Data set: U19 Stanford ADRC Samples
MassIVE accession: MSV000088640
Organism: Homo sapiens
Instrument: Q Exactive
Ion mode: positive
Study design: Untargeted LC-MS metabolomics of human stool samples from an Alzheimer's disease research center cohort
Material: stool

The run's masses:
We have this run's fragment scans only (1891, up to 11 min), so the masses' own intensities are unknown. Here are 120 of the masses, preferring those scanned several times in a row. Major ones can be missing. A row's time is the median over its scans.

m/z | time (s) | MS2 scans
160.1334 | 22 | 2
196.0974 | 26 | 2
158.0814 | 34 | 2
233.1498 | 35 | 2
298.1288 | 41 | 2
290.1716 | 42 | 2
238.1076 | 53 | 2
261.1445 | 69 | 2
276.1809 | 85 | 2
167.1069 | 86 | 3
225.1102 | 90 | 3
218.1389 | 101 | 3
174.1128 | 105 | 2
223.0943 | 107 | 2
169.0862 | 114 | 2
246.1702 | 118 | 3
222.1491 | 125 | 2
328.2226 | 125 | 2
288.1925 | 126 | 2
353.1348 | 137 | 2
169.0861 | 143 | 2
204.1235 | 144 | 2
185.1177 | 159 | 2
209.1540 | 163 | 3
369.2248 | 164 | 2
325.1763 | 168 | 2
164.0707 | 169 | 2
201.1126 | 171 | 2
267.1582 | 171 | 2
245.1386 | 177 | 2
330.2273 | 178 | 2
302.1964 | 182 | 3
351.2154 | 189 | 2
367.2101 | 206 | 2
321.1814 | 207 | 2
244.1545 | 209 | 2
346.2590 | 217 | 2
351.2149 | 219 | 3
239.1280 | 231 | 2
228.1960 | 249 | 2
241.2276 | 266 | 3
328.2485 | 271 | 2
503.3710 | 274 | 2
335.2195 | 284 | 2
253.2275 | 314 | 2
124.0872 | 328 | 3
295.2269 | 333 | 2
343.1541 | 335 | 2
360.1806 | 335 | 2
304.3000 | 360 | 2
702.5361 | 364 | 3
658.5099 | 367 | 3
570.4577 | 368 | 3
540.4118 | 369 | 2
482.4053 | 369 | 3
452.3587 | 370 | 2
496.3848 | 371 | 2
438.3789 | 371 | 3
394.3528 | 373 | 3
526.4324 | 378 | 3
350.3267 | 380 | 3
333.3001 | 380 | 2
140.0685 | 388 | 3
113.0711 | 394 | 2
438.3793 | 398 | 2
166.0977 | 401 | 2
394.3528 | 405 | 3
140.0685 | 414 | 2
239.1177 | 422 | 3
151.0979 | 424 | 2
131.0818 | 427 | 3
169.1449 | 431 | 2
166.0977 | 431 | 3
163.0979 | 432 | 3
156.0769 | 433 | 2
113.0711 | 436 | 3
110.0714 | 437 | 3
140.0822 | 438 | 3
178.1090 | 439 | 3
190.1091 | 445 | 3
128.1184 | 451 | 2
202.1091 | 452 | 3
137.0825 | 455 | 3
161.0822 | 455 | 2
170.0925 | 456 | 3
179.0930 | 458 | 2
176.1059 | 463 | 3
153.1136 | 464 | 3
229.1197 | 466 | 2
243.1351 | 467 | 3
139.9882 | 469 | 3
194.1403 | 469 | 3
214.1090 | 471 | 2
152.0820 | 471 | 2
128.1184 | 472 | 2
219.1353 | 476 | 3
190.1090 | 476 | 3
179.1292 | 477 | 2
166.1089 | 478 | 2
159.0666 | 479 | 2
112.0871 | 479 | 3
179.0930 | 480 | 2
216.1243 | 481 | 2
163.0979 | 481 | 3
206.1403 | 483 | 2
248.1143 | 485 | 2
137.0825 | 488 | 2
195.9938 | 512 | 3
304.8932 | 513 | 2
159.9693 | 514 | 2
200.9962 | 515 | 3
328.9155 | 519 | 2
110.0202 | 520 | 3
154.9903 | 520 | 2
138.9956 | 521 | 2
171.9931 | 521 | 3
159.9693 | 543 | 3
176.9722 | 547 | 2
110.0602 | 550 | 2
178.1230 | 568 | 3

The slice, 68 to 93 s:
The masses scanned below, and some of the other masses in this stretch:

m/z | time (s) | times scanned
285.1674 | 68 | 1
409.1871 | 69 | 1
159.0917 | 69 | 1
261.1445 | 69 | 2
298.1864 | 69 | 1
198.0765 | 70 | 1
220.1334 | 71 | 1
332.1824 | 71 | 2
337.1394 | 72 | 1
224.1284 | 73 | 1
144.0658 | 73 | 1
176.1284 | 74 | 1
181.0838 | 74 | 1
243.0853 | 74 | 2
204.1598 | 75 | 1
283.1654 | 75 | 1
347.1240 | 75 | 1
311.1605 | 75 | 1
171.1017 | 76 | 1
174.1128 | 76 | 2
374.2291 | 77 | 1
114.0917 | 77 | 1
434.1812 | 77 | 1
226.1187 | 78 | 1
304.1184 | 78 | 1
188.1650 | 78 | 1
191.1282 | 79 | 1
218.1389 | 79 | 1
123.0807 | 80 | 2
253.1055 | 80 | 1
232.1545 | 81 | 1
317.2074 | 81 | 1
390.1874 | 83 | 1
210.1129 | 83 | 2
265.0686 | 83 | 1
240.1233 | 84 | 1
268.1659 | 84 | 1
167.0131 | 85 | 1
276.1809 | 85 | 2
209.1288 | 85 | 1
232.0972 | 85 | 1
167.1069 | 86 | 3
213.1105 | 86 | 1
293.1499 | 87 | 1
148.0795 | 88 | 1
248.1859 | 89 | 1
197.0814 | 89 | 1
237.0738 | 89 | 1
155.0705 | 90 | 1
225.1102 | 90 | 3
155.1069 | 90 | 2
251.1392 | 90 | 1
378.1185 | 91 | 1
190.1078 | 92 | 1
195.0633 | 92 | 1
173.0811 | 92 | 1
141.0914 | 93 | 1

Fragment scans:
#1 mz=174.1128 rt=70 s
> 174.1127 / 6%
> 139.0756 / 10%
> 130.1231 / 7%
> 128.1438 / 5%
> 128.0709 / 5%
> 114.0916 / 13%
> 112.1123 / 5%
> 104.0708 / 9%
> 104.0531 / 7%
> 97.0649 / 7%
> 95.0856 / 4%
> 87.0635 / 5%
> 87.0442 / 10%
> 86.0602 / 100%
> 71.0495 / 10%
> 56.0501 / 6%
Ion C8H16NO3+, likely [M+H]+ of C8H15NO3; structure open. (p = 0.90).
Peak assignments:
  174.1127 = precursor
  139.0756 = C8H11O2+ loss of H2O + NH3
  130.1231 = C7H16NO+ loss of CO2
  128.0709 = C6H10NO2+ loss of C2H6O
  114.0916 = C6H12NO+ loss of C2H4O2
  112.1123 = C7H14N+ loss of CH2O3
  104.0708 = C4H10NO2+ loss of C4H6O
  97.0649 = C6H9O+ loss of C2H7NO2
  95.0856 = C7H11+ loss of CH5NO3
  87.0442 = C4H7O2+ loss of C4H9NO
  86.0602 = C4H8NO+ loss of C4H8O2
  71.0495 = C4H7O+
  56.0501 = C3H6N+

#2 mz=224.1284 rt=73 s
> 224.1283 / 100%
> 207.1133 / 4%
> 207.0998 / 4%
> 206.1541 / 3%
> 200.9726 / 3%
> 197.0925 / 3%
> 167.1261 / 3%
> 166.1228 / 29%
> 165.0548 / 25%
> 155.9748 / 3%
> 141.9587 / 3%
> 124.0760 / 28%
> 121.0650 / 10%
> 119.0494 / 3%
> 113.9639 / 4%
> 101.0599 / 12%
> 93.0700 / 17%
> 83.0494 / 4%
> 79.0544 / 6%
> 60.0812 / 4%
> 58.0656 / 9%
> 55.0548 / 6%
Ion formula C12H18NO3+; adduct and structure open. (p = 0.99).
Peak assignments:
  224.1283 = precursor
  166.1228 = C10H16NO+ loss of C2H2O2
  165.0548 = C9H9O3+ loss of C3H9N
  124.0760 = C7H10NO+
  121.0650 = C8H9O+
  119.0494 = C8H7O+
  101.0599 = C5H9O2+
  93.0700 = C7H9+
  83.0494 = C5H7O+
  79.0544 = C6H7+
  60.0812 = C3H10N+
  58.0656 = C3H8N+
  55.0548 = C4H7+

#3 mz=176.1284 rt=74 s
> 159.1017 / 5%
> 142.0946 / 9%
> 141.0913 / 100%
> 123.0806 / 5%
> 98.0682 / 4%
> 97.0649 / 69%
Ion C8H18NO3+, likely [M+NH4]+ of C8H14O3; structure open. (p = 0.94).
Peak assignments:
  159.1017 = C8H15O3+ loss of NH3
  141.0913 = C8H13O2+ loss of H2O + NH3
  123.0806 = C8H11O+ loss of 2 H2O + NH3
  97.0649 = C6H9O+

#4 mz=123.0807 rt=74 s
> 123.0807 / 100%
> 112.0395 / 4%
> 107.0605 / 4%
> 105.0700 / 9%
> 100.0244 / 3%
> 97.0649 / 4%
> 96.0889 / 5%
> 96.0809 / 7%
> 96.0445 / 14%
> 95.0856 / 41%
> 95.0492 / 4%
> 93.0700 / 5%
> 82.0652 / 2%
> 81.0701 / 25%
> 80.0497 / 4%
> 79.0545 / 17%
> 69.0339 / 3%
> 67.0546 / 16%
Ion formula C8H11O+; adduct and structure open. (p = 1.00).
Peak assignments:
  123.0807 = precursor
  105.0700 = C8H9+ loss of H2O
  97.0649 = C6H9O+ loss of C2H2
  95.0856 = C7H11+ loss of CO
  95.0492 = C6H7O+ loss of C2H4
  93.0700 = C7H9+ loss of CH2O
  81.0701 = C6H9+ loss of C2H2O
  79.0545 = C6H7+ loss of C2H4O
  69.0339 = C4H5O+ loss of C4H6
  67.0546 = C5H7+ loss of C3H4O

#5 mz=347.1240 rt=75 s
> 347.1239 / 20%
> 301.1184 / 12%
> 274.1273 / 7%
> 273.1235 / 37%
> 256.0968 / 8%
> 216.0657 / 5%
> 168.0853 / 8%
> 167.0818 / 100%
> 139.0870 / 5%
Ion C17H19N2O6+, likely [M+H]+ of C17H18N2O6; structure open. (p = 0.96).
Peak assignments:
  347.1239 = precursor
  301.1184 = C16H17N2O4+ loss of CH2O2
  273.1235 = C15H17N2O3+ loss of C2H2O3
  256.0968 = C15H14NO3+ loss of C2H5NO3
  216.0657 = C12H10NO3+
  167.0818 = C8H11N2O2+
  139.0870 = C7H11N2O+

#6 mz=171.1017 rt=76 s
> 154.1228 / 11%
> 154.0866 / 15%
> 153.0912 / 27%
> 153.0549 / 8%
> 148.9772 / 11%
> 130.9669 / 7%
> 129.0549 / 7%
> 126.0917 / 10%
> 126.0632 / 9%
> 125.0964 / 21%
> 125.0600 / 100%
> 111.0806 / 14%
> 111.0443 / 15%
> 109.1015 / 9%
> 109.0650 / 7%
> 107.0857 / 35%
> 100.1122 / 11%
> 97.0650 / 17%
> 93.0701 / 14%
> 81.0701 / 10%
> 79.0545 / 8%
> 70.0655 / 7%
Ion formula C9H15O3+; adduct and structure open. (p = 1.00).
Peak assignments:
  153.0912 = C9H13O2+ loss of H2O
  129.0549 = C6H9O3+ loss of C3H6
  125.0964 = C8H13O+ loss of CH2O2
  125.0600 = C7H9O2+ loss of C2H6O
  111.0806 = C7H11O+ loss of C2H4O2
  111.0443 = C6H7O2+ loss of C3H8O
  109.1015 = C8H13+ loss of CH2O3
  109.0650 = C7H9O+ loss of C2H6O2
  107.0857 = C8H11+ loss of CH2O2 + H2O
  97.0650 = C6H9O+ loss of C3H6O2
  93.0701 = C7H9+ loss of C2H6O3
  81.0701 = C6H9+ loss of C3H6O3
  79.0545 = C6H7+ loss of C3H8O3

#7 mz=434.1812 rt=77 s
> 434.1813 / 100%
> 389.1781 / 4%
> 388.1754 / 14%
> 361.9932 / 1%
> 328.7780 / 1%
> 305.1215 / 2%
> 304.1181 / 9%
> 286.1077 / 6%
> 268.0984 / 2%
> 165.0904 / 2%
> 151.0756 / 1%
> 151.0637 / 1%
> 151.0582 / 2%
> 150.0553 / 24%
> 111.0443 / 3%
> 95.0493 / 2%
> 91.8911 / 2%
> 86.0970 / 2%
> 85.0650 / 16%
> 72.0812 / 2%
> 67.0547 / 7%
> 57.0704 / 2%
Ion formula probably C22H28NO8+. (p = 0.73).
Peak assignments:
  434.1813 = precursor
  388.1754 = C21H26NO6+ loss of CH2O2
  304.1181 = C16H18NO5+
  286.1077 = C16H16NO4+
  165.0904 = C10H13O2+
  151.0756 = C9H11O2+
  150.0553 = C8H8NO2+
  111.0443 = C6H7O2+
  95.0493 = C6H7O+
  86.0970 = C5H12N+
  85.0650 = C5H9O+
  72.0812 = C4H10N+
  67.0547 = C5H7+
  57.0704 = C4H9+

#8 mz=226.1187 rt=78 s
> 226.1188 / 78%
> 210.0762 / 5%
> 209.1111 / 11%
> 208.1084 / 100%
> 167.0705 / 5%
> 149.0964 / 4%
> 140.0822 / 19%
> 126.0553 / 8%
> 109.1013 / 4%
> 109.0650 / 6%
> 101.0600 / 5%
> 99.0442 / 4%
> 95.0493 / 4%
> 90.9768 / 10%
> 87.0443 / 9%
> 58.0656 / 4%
Ion C10H16N3O3+, likely [M+H]+ of C10H15N3O3; structure open. (p = 0.94).
Structure candidates for C10H15N3O3 [M+H]+, most likely first:
  O=C(O)CCCn1nc2n(c1=O)CCCC2, p=0.07
  4-[(4-methoxy-6-methylpyrimidin-2-yl)amino]butanoic acid, COc1cc(C)nc(NCCCC(=O)O)n1, p=0.07
  other, p=0.86
Peak assignments:
  226.1188 = precursor
  208.1084 = C10H14N3O2+ loss of H2O
  167.0705 = C9H11O3+ loss of CH5N3
  140.0822 = C6H10N3O+ loss of C4H6O2
  126.0553 = C6H8NO2+
  109.1013 = C8H13+
  109.0650 = C7H9O+
  101.0600 = C5H9O2+
  99.0442 = C5H7O2+
  95.0493 = C6H7O+
  87.0443 = C4H7O2+
  58.0656 = C3H8N+

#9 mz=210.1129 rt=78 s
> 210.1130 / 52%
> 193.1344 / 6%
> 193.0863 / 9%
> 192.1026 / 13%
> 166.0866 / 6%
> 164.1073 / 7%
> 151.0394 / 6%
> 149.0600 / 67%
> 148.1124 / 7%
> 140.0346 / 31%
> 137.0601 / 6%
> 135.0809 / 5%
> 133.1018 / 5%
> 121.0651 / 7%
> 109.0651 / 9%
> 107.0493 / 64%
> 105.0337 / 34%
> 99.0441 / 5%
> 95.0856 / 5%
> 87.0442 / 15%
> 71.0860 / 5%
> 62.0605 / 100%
Ion C11H16NO3+, likely [M+H]+ of C11H15NO3; structure open. (p = 0.95).
Structure candidates for C11H15NO3 [M+H]+, most likely first:
  NCCOC(=O)CCc1ccccc1O, p=0.25
  N-(2-hydroxyethyl)-3-(4-hydroxyphenyl)propanamide, O=C(CCc1ccc(O)cc1)NCCO, p=0.04
  NCCOC(=O)CCc1ccc(O)cc1 (in silico), p=0.03
  other, p=0.68
Peak assignments:
  210.1130 = precursor
  193.0863 = C11H13O3+ loss of NH3
  192.1026 = C11H14NO2+ loss of H2O
  166.0866 = C9H12NO2+ loss of C2H4O
  164.1073 = C10H14NO+ loss of CH2O2
  151.0394 = C8H7O3+ loss of C3H9N
  149.0600 = C9H9O2+ loss of C2H7NO
  148.1124 = C10H14N+ loss of CH2O3
  140.0346 = C6H6NO3+ loss of C5H10
  137.0601 = C8H9O2+ loss of C3H7NO
  135.0809 = C9H11O+ loss of C2H5NO2
  133.1018 = C10H13+ loss of CH3NO3
  121.0651 = C8H9O+ loss of C3H7NO2
  109.0651 = C7H9O+
  107.0493 = C7H7O+
  105.0337 = C7H5O+
  99.0441 = C5H7O2+
  95.0856 = C7H11+
  87.0442 = C4H7O2+
  71.0860 = C5H11+
  62.0605 = C2H8NO+

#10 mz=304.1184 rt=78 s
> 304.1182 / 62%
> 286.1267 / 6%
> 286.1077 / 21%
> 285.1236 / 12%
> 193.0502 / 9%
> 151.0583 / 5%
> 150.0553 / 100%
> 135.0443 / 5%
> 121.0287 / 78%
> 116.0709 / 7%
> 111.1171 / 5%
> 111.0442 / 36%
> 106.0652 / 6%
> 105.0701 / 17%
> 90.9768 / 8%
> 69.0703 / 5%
Ion formula probably C16H18NO5+. (p = 0.87).
Peak assignments:
  304.1182 = precursor
  286.1077 = C16H16NO4+ loss of H2O
  193.0502 = C10H9O4+
  150.0553 = C8H8NO2+
  135.0443 = C8H7O2+
  121.0287 = C7H5O2+
  116.0709 = C5H10NO2+
  111.0442 = C6H7O2+
  106.0652 = C7H8N+
  105.0701 = C8H9+
  69.0703 = C5H9+

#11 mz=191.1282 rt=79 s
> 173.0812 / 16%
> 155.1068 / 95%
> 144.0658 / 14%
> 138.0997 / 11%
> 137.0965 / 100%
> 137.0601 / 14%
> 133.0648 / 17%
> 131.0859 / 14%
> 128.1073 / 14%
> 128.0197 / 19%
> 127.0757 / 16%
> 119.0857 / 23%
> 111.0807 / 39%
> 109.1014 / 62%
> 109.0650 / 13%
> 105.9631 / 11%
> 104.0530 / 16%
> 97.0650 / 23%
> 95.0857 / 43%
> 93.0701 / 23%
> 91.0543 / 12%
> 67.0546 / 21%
Ion formula probably C9H19O4+. This ion alone may not settle the call. (p = 0.70).
Peak assignments:
  155.1068 = C9H15O2+ loss of 2 H2O
  137.0965 = C9H13O+ loss of 3 H2O
  127.0757 = C7H11O2+
  119.0857 = C9H11+
  111.0807 = C7H11O+
  109.1014 = C8H13+
  109.0650 = C7H9O+
  97.0650 = C6H9O+
  95.0857 = C7H11+
  93.0701 = C7H9+
  91.0543 = C7H7+
  67.0546 = C5H7+

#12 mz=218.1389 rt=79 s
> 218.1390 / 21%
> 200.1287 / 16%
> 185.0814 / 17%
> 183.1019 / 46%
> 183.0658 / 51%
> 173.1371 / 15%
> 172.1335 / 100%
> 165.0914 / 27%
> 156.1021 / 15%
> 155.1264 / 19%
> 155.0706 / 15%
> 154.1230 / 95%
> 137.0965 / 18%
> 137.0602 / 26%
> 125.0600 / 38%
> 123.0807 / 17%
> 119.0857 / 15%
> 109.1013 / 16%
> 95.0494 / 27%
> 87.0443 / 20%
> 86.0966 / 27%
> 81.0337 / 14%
Ion formula C10H20NO4+; adduct and structure open. (p = 1.00). Likely class: Carboxylic acids and derivatives.
Peak assignments:
  218.1390 = precursor
  200.1287 = C10H18NO3+ loss of H2O
  183.1019 = C10H15O3+ loss of H2O + NH3
  172.1335 = C9H18NO2+ loss of CH2O2
  165.0914 = C10H13O2+ loss of 2 H2O + NH3
  156.1021 = C8H14NO2+ loss of C2H6O2
  155.0706 = C8H11O3+
  154.1230 = C9H16NO+ loss of CH2O2 + H2O
  137.0965 = C9H13O+
  137.0602 = C8H9O2+
  125.0600 = C7H9O2+
  123.0807 = C8H11O+
  119.0857 = C9H11+
  109.1013 = C8H13+
  95.0494 = C6H7O+
  87.0443 = C4H7O2+
  86.0966 = C5H12N+
  81.0337 = C5H5O+

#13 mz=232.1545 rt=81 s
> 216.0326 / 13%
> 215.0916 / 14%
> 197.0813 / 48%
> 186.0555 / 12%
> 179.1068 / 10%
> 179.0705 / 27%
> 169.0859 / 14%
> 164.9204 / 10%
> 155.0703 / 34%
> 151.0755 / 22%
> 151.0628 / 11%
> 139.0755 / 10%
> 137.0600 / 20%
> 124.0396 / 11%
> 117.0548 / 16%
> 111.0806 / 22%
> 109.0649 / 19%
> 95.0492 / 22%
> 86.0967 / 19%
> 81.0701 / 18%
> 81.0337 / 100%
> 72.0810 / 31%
Ion formula C11H22NO4+; adduct and structure open. (p = 0.99).
Peak assignments:
  179.1068 = C11H15O2+ loss of 2 H2O + NH3
  169.0859 = C9H13O3+
  155.0703 = C8H11O3+
  151.0755 = C9H11O2+
  139.0755 = C8H11O2+
  137.0600 = C8H9O2+
  117.0548 = C5H9O3+
  111.0806 = C7H11O+
  109.0649 = C7H9O+
  95.0492 = C6H7O+
  81.0701 = C6H9+
  81.0337 = C5H5O+

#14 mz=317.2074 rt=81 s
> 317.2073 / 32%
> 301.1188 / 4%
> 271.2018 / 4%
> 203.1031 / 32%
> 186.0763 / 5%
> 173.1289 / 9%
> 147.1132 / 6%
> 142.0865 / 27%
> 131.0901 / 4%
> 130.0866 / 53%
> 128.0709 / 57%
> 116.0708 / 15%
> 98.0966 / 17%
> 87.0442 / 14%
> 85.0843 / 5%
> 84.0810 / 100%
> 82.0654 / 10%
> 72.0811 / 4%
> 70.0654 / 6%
Ion C15H29N2O5+, likely [M+H]+ of C15H28N2O5; structure open. (p = 0.88).
Peak assignments:
  317.2073 = precursor
  271.2018 = C14H27N2O3+ loss of CH2O2
  203.1031 = C8H15N2O4+
  186.0763 = C8H12NO4+
  173.1289 = C8H17N2O2+
  147.1132 = C6H15N2O2+
  142.0865 = C7H12NO2+
  130.0866 = C6H12NO2+
  128.0709 = C6H10NO2+
  116.0708 = C5H10NO2+
  98.0966 = C6H12N+
  87.0442 = C4H7O2+
  84.0810 = C5H10N+
  82.0654 = C5H8N+
  72.0811 = C4H10N+
  70.0654 = C4H8N+

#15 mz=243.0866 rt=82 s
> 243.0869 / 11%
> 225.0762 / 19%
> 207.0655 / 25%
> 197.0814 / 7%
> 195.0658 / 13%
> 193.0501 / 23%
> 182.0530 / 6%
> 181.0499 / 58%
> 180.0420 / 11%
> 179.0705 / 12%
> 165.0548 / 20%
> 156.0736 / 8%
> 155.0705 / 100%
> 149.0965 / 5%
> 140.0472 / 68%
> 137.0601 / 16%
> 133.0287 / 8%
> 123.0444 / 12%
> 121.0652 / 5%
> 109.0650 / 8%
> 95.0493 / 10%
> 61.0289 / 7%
Ion C11H15O6+, likely [M+H]+ of C11H14O6; structure open. (p = 0.98). Likely class: Organooxygen compounds.
Structure candidates for C11H14O6 [M+H]+, most likely first:
  2,3-dihydroxy-1-(4-hydroxy-3,5-dimethoxyphenyl)propan-1-one, COc1cc(C(=O)C(O)CO)cc(OC)c1O, p=0.48
  methyl 2-hydroxy-2-(4-hydroxy-3,5-dimethoxyphenyl)acetate, COC(=O)C(O)c1cc(OC)c(O)c(OC)c1, p=0.04
  other, p=0.48
Peak assignments:
  243.0869 = precursor
  225.0762 = C11H13O5+ loss of H2O
  207.0655 = C11H11O4+ loss of 2 H2O
  197.0814 = C10H13O4+ loss of CH2O2
  195.0658 = C10H11O4+ loss of CH4O2
  193.0501 = C10H9O4+
  181.0499 = C9H9O4+ loss of C2H6O2
  180.0420 = C9H8O4+•
  179.0705 = C10H11O3+ loss of CH2O2 + H2O
  165.0548 = C9H9O3+ loss of C2H6O3
  155.0705 = C8H11O3+ loss of C3H4O3
  140.0472 = C7H8O3+•
  137.0601 = C8H9O2+
  133.0287 = C8H5O2+
  123.0444 = C7H7O2+
  121.0652 = C8H9O+
  109.0650 = C7H9O+
  95.0493 = C6H7O+
  61.0289 = C2H5O2+

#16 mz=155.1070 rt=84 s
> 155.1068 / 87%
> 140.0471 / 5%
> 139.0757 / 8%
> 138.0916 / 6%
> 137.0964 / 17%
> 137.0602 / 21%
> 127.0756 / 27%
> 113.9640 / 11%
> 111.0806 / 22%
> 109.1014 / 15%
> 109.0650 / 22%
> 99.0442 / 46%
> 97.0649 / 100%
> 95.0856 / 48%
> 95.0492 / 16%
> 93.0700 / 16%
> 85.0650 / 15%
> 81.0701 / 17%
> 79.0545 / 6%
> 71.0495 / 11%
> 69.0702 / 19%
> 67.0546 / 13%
Ion formula C9H15O2+; adduct and structure open. (p = 1.00).
Peak assignments:
  155.1068 = precursor
  139.0757 = C8H11O2+ loss of CH4
  137.0964 = C9H13O+ loss of H2O
  127.0756 = C7H11O2+ loss of C2H4
  111.0806 = C7H11O+ loss of C2H4O
  109.1014 = C8H13+ loss of CH2O2
  109.0650 = C7H9O+ loss of C2H6O
  99.0442 = C5H7O2+ loss of C4H8
  97.0649 = C6H9O+ loss of C3H6O
  95.0856 = C7H11+ loss of C2H4O2
  95.0492 = C6H7O+ loss of C3H8O
  93.0700 = C7H9+ loss of C2H6O2
  85.0650 = C5H9O+ loss of C4H6O
  81.0701 = C6H9+ loss of C3H6O2
  79.0545 = C6H7+ loss of C3H8O2
  71.0495 = C4H7O+ loss of C5H8O
  69.0702 = C5H9+ loss of C4H6O2
  67.0546 = C5H7+ loss of C4H8O2

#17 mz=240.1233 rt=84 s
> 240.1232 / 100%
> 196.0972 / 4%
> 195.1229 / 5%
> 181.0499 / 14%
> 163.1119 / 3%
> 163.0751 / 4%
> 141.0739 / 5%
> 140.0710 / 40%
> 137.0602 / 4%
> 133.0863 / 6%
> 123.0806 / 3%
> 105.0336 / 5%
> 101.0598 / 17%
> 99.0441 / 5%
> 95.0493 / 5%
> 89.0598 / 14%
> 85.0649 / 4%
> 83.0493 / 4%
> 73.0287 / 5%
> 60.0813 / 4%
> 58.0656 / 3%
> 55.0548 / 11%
Ion formula C12H18NO4+; adduct and structure open. (p = 0.94).
Peak assignments:
  240.1232 = precursor
  196.0972 = C10H14NO3+ loss of C2H4O
  181.0499 = C9H9O4+ loss of C3H9N
  163.1119 = C11H15O+ loss of CH3NO3
  163.0751 = C10H11O2+ loss of C2H7NO2
  140.0710 = C7H10NO2+
  137.0602 = C8H9O2+
  133.0863 = C6H13O3+
  123.0806 = C8H11O+
  105.0336 = C7H5O+
  101.0598 = C5H9O2+
  99.0441 = C5H7O2+
  95.0493 = C6H7O+
  89.0598 = C4H9O2+
  85.0649 = C5H9O+
  83.0493 = C5H7O+
  73.0287 = C3H5O2+
  60.0813 = C3H10N+
  58.0656 = C3H8N+
  55.0548 = C4H7+

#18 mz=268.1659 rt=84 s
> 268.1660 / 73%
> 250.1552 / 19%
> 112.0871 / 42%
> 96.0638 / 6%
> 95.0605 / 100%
Ion C13H22N3O3+, likely [M+H]+ of C13H21N3O3; structure open. (p = 0.99). Likely class: Fatty Acyls.
Structure candidates for C13H21N3O3 [M+H]+, most likely first:
  O=C(O)CCCCCCC(=O)NCCc1cnc[nH]1 (in silico), p=0.18
  other, p=0.82
Peak assignments:
  268.1660 = precursor
  250.1552 = C13H20N3O2+ loss of H2O
  112.0871 = C5H10N3+
  95.0605 = C5H7N2+

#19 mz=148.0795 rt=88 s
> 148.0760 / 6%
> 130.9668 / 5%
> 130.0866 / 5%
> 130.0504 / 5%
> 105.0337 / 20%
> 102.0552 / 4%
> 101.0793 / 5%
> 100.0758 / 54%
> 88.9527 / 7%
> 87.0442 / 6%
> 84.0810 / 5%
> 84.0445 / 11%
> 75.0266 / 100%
Ion C6H14NOS+, likely [M+H]+ of C6H13NOS; structure open. (p = 0.96). Likely class: Carboximidic acids and derivatives.
Structure candidates for C6H13NOS [M+H]+, most likely first:
  N-(2-methylsulfanylethyl)propanamide, CCC(=O)NCCSC (in silico), p=0.22
  other, p=0.78
Peak assignments:
  100.0758 = C5H10NO+ loss of CH4S
  84.0810 = C5H10N+ loss of CH4OS
  84.0445 = C4H6NO+
  75.0266 = C3H7S+ loss of C3H7NO

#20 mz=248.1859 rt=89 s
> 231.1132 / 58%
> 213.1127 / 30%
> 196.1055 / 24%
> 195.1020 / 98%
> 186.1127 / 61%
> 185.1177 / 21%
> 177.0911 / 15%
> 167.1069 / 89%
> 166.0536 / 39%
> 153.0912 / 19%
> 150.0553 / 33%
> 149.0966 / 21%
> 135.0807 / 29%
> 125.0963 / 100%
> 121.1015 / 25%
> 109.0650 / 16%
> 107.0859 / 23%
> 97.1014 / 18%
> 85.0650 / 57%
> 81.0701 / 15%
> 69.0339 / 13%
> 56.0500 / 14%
Ion formula C12H26NO4+; adduct and structure open. (p = 0.93).
Peak assignments:
  186.1127 = C9H16NO3+
  185.1177 = C10H17O3+
  167.1069 = C10H15O2+
  153.0912 = C9H13O2+
  149.0966 = C10H13O+
  135.0807 = C9H11O+
  125.0963 = C8H13O+
  121.1015 = C9H13+
  109.0650 = C7H9O+
  107.0859 = C8H11+
  97.1014 = C7H13+
  85.0650 = C5H9O+
  81.0701 = C6H9+
  69.0339 = C4H5O+

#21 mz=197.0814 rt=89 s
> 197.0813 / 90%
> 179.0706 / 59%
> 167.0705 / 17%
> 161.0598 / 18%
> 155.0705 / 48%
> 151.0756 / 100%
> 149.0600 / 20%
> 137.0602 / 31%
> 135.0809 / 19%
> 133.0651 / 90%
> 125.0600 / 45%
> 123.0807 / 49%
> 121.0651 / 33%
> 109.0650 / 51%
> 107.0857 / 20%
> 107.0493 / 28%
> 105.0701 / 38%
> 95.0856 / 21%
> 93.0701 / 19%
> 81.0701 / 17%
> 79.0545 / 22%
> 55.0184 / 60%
Ion formula C10H13O4+; adduct and structure open. (p = 0.99).
Peak assignments:
  197.0813 = precursor
  179.0706 = C10H11O3+ loss of H2O
  167.0705 = C9H11O3+ loss of CH2O
  161.0598 = C10H9O2+ loss of 2 H2O
  155.0705 = C8H11O3+ loss of C2H2O
  151.0756 = C9H11O2+ loss of CH2O2
  149.0600 = C9H9O2+ loss of CH4O2
  137.0602 = C8H9O2+ loss of C2H4O2
  135.0809 = C9H11O+ loss of CH2O3
  133.0651 = C9H9O+ loss of CH2O2 + H2O
  125.0600 = C7H9O2+ loss of C3H4O2
  123.0807 = C8H11O+ loss of C2H2O3
  121.0651 = C8H9O+ loss of C2H4O3
  109.0650 = C7H9O+ loss of C3H4O3
  107.0857 = C8H11+ loss of C2H2O4
  107.0493 = C7H7O+ loss of C3H6O3
  105.0701 = C8H9+ loss of C2H4O4
  95.0856 = C7H11+
  93.0701 = C7H9+
  81.0701 = C6H9+
  79.0545 = C6H7+
  55.0184 = C3H3O+

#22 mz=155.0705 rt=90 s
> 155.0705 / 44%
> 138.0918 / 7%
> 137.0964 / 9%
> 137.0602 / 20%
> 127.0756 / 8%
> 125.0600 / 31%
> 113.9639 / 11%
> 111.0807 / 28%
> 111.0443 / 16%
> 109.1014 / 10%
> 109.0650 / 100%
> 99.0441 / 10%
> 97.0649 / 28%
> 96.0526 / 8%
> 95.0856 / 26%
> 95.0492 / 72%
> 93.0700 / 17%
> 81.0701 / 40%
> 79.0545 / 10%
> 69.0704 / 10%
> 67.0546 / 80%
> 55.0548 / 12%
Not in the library, but it fragments like 2-(hydroxymethyl)benzoic acid (O=C(O)c1ccccc1CO) offset by +2.0157 = +H2. Likely C8H10O3, observed as [M+H]+. Treat the relationship as a lead only.
Peak assignments:
  155.0705 = precursor
  137.0602 = C8H9O2+ loss of H2O
  127.0756 = C7H11O2+ loss of CO
  125.0600 = C7H9O2+ loss of CH2O
  111.0807 = C7H11O+ loss of CO2
  111.0443 = C6H7O2+ loss of C2H4O
  109.0650 = C7H9O+ loss of CH2O2
  99.0441 = C5H7O2+ loss of C3H4O
  97.0649 = C6H9O+ loss of C2H2O2
  95.0492 = C6H7O+ loss of C2H4O2
  93.0700 = C7H9+ loss of CH2O3
  81.0701 = C6H9+ loss of C2H2O3
  79.0545 = C6H7+ loss of C2H4O3
  69.0704 = C5H9+ loss of C3H2O3
  67.0546 = C5H7+ loss of C3H4O3
  55.0548 = C4H7+

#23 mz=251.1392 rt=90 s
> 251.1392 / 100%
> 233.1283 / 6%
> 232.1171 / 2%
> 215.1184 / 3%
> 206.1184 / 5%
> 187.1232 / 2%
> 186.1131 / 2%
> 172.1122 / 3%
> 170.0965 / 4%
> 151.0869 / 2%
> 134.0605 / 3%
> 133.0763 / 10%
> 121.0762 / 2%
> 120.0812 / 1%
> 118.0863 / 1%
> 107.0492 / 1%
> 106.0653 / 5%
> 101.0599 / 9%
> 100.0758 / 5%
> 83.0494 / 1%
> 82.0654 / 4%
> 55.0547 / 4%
Ion C13H19N2O3+, likely [M+H]+ of C13H18N2O3; structure open. (p = 0.72).
Peak assignments:
  251.1392 = precursor
  233.1283 = C13H17N2O2+ loss of H2O
  215.1184 = C13H15N2O+ loss of 2 H2O
  206.1184 = C12H16NO2+ loss of CH3NO
  187.1232 = C12H15N2+ loss of CH2O2 + H2O
  186.1131 = C9H16NO3+ loss of C4H3N
  172.1122 = C12H14N+ loss of CH5NO3
  170.0965 = C12H12N+
  151.0869 = C8H11N2O+
  134.0605 = C8H8NO+
  133.0763 = C8H9N2+
  121.0762 = C7H9N2+
  120.0812 = C8H10N+
  118.0863 = C5H12NO2+
  107.0492 = C7H7O+
  106.0653 = C7H8N+
  101.0599 = C5H9O2+
  100.0758 = C5H10NO+
  83.0494 = C5H7O+
  82.0654 = C5H8N+
  55.0547 = C4H7+

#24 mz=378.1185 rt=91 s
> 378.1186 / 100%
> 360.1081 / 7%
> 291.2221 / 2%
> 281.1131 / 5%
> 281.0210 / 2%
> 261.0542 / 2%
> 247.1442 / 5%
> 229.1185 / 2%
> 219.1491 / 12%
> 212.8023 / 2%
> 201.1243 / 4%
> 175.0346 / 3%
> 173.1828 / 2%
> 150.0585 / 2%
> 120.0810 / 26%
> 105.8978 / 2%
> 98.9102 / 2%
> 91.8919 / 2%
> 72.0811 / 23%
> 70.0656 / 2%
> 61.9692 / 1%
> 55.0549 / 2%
Precursor loses H2O to 360.1081. Small ions: 120.0810 C8H10N+, 72.0811 C4H10N+, 70.0656 C4H8N+, 55.0549 C4H7+. Often a marker: 120.0810 (phenylalanine immonium); isomers are possible.

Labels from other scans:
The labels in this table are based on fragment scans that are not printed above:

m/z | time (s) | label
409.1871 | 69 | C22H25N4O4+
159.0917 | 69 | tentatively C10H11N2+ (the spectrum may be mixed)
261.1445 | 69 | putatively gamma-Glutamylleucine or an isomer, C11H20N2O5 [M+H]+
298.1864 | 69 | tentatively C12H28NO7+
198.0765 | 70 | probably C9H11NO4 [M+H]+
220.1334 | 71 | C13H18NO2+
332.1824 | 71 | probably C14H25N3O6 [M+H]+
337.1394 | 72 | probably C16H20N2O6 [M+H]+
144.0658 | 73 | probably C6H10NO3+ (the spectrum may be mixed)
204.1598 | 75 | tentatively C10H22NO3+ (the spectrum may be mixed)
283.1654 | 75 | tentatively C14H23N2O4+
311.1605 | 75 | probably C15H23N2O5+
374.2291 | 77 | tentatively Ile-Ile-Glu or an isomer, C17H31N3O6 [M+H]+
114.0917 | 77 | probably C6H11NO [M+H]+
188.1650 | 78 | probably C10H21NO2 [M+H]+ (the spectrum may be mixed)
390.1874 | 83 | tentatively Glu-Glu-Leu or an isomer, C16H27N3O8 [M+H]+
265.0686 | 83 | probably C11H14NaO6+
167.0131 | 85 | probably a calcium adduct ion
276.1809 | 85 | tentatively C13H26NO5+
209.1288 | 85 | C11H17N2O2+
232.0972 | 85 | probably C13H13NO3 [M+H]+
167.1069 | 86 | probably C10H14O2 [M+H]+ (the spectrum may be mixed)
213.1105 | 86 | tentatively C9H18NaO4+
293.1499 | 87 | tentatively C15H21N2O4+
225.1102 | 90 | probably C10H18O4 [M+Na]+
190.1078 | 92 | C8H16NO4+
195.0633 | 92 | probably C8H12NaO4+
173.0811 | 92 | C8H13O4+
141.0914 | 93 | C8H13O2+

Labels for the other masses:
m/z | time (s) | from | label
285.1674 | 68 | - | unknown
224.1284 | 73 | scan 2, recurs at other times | C12H18NO3+ (perhaps background, or a peak's tail)
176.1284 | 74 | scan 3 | probably C8H14O3 [M+NH4]+
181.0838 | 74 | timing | probably [M+Na]+ of the molecule that gives 176.1284 (C8H14O3)
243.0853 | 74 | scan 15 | probably C11H14O6 [M+H]+
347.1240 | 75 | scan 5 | probably C17H18N2O6 [M+H]+
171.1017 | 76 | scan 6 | C9H15O3+
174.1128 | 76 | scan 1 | probably C8H15NO3 [M+H]+
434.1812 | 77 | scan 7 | tentatively C22H28NO8+
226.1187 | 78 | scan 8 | probably C10H15N3O3 [M+H]+
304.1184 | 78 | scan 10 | tentatively C16H18NO5+
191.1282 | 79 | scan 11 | tentatively C9H19O4+
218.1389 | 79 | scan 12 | C10H20NO4+
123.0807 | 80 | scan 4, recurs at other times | C8H11O+ (perhaps background, or a peak's tail)
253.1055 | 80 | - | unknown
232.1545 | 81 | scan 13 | C11H22NO4+
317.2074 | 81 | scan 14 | probably C15H28N2O5 [M+H]+
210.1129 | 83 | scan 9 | probably C11H15NO3 [M+H]+
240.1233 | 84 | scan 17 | C12H18NO4+
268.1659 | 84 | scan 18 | probably C13H21N3O3 [M+H]+
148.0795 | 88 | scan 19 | probably C6H13NOS [M+H]+
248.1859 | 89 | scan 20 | C12H26NO4+
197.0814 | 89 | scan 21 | C10H13O4+
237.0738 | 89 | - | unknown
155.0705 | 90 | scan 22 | probably C8H10O3 [M+H]+
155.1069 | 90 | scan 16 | C9H15O2+
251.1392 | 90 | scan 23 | probably C13H18N2O3 [M+H]+
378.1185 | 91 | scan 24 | unknown

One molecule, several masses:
- At 74 s, 2 masses probably come from one molecule, C8H14O3: 176.1284 [M+NH4]+ and 181.0838 [M+Na]+.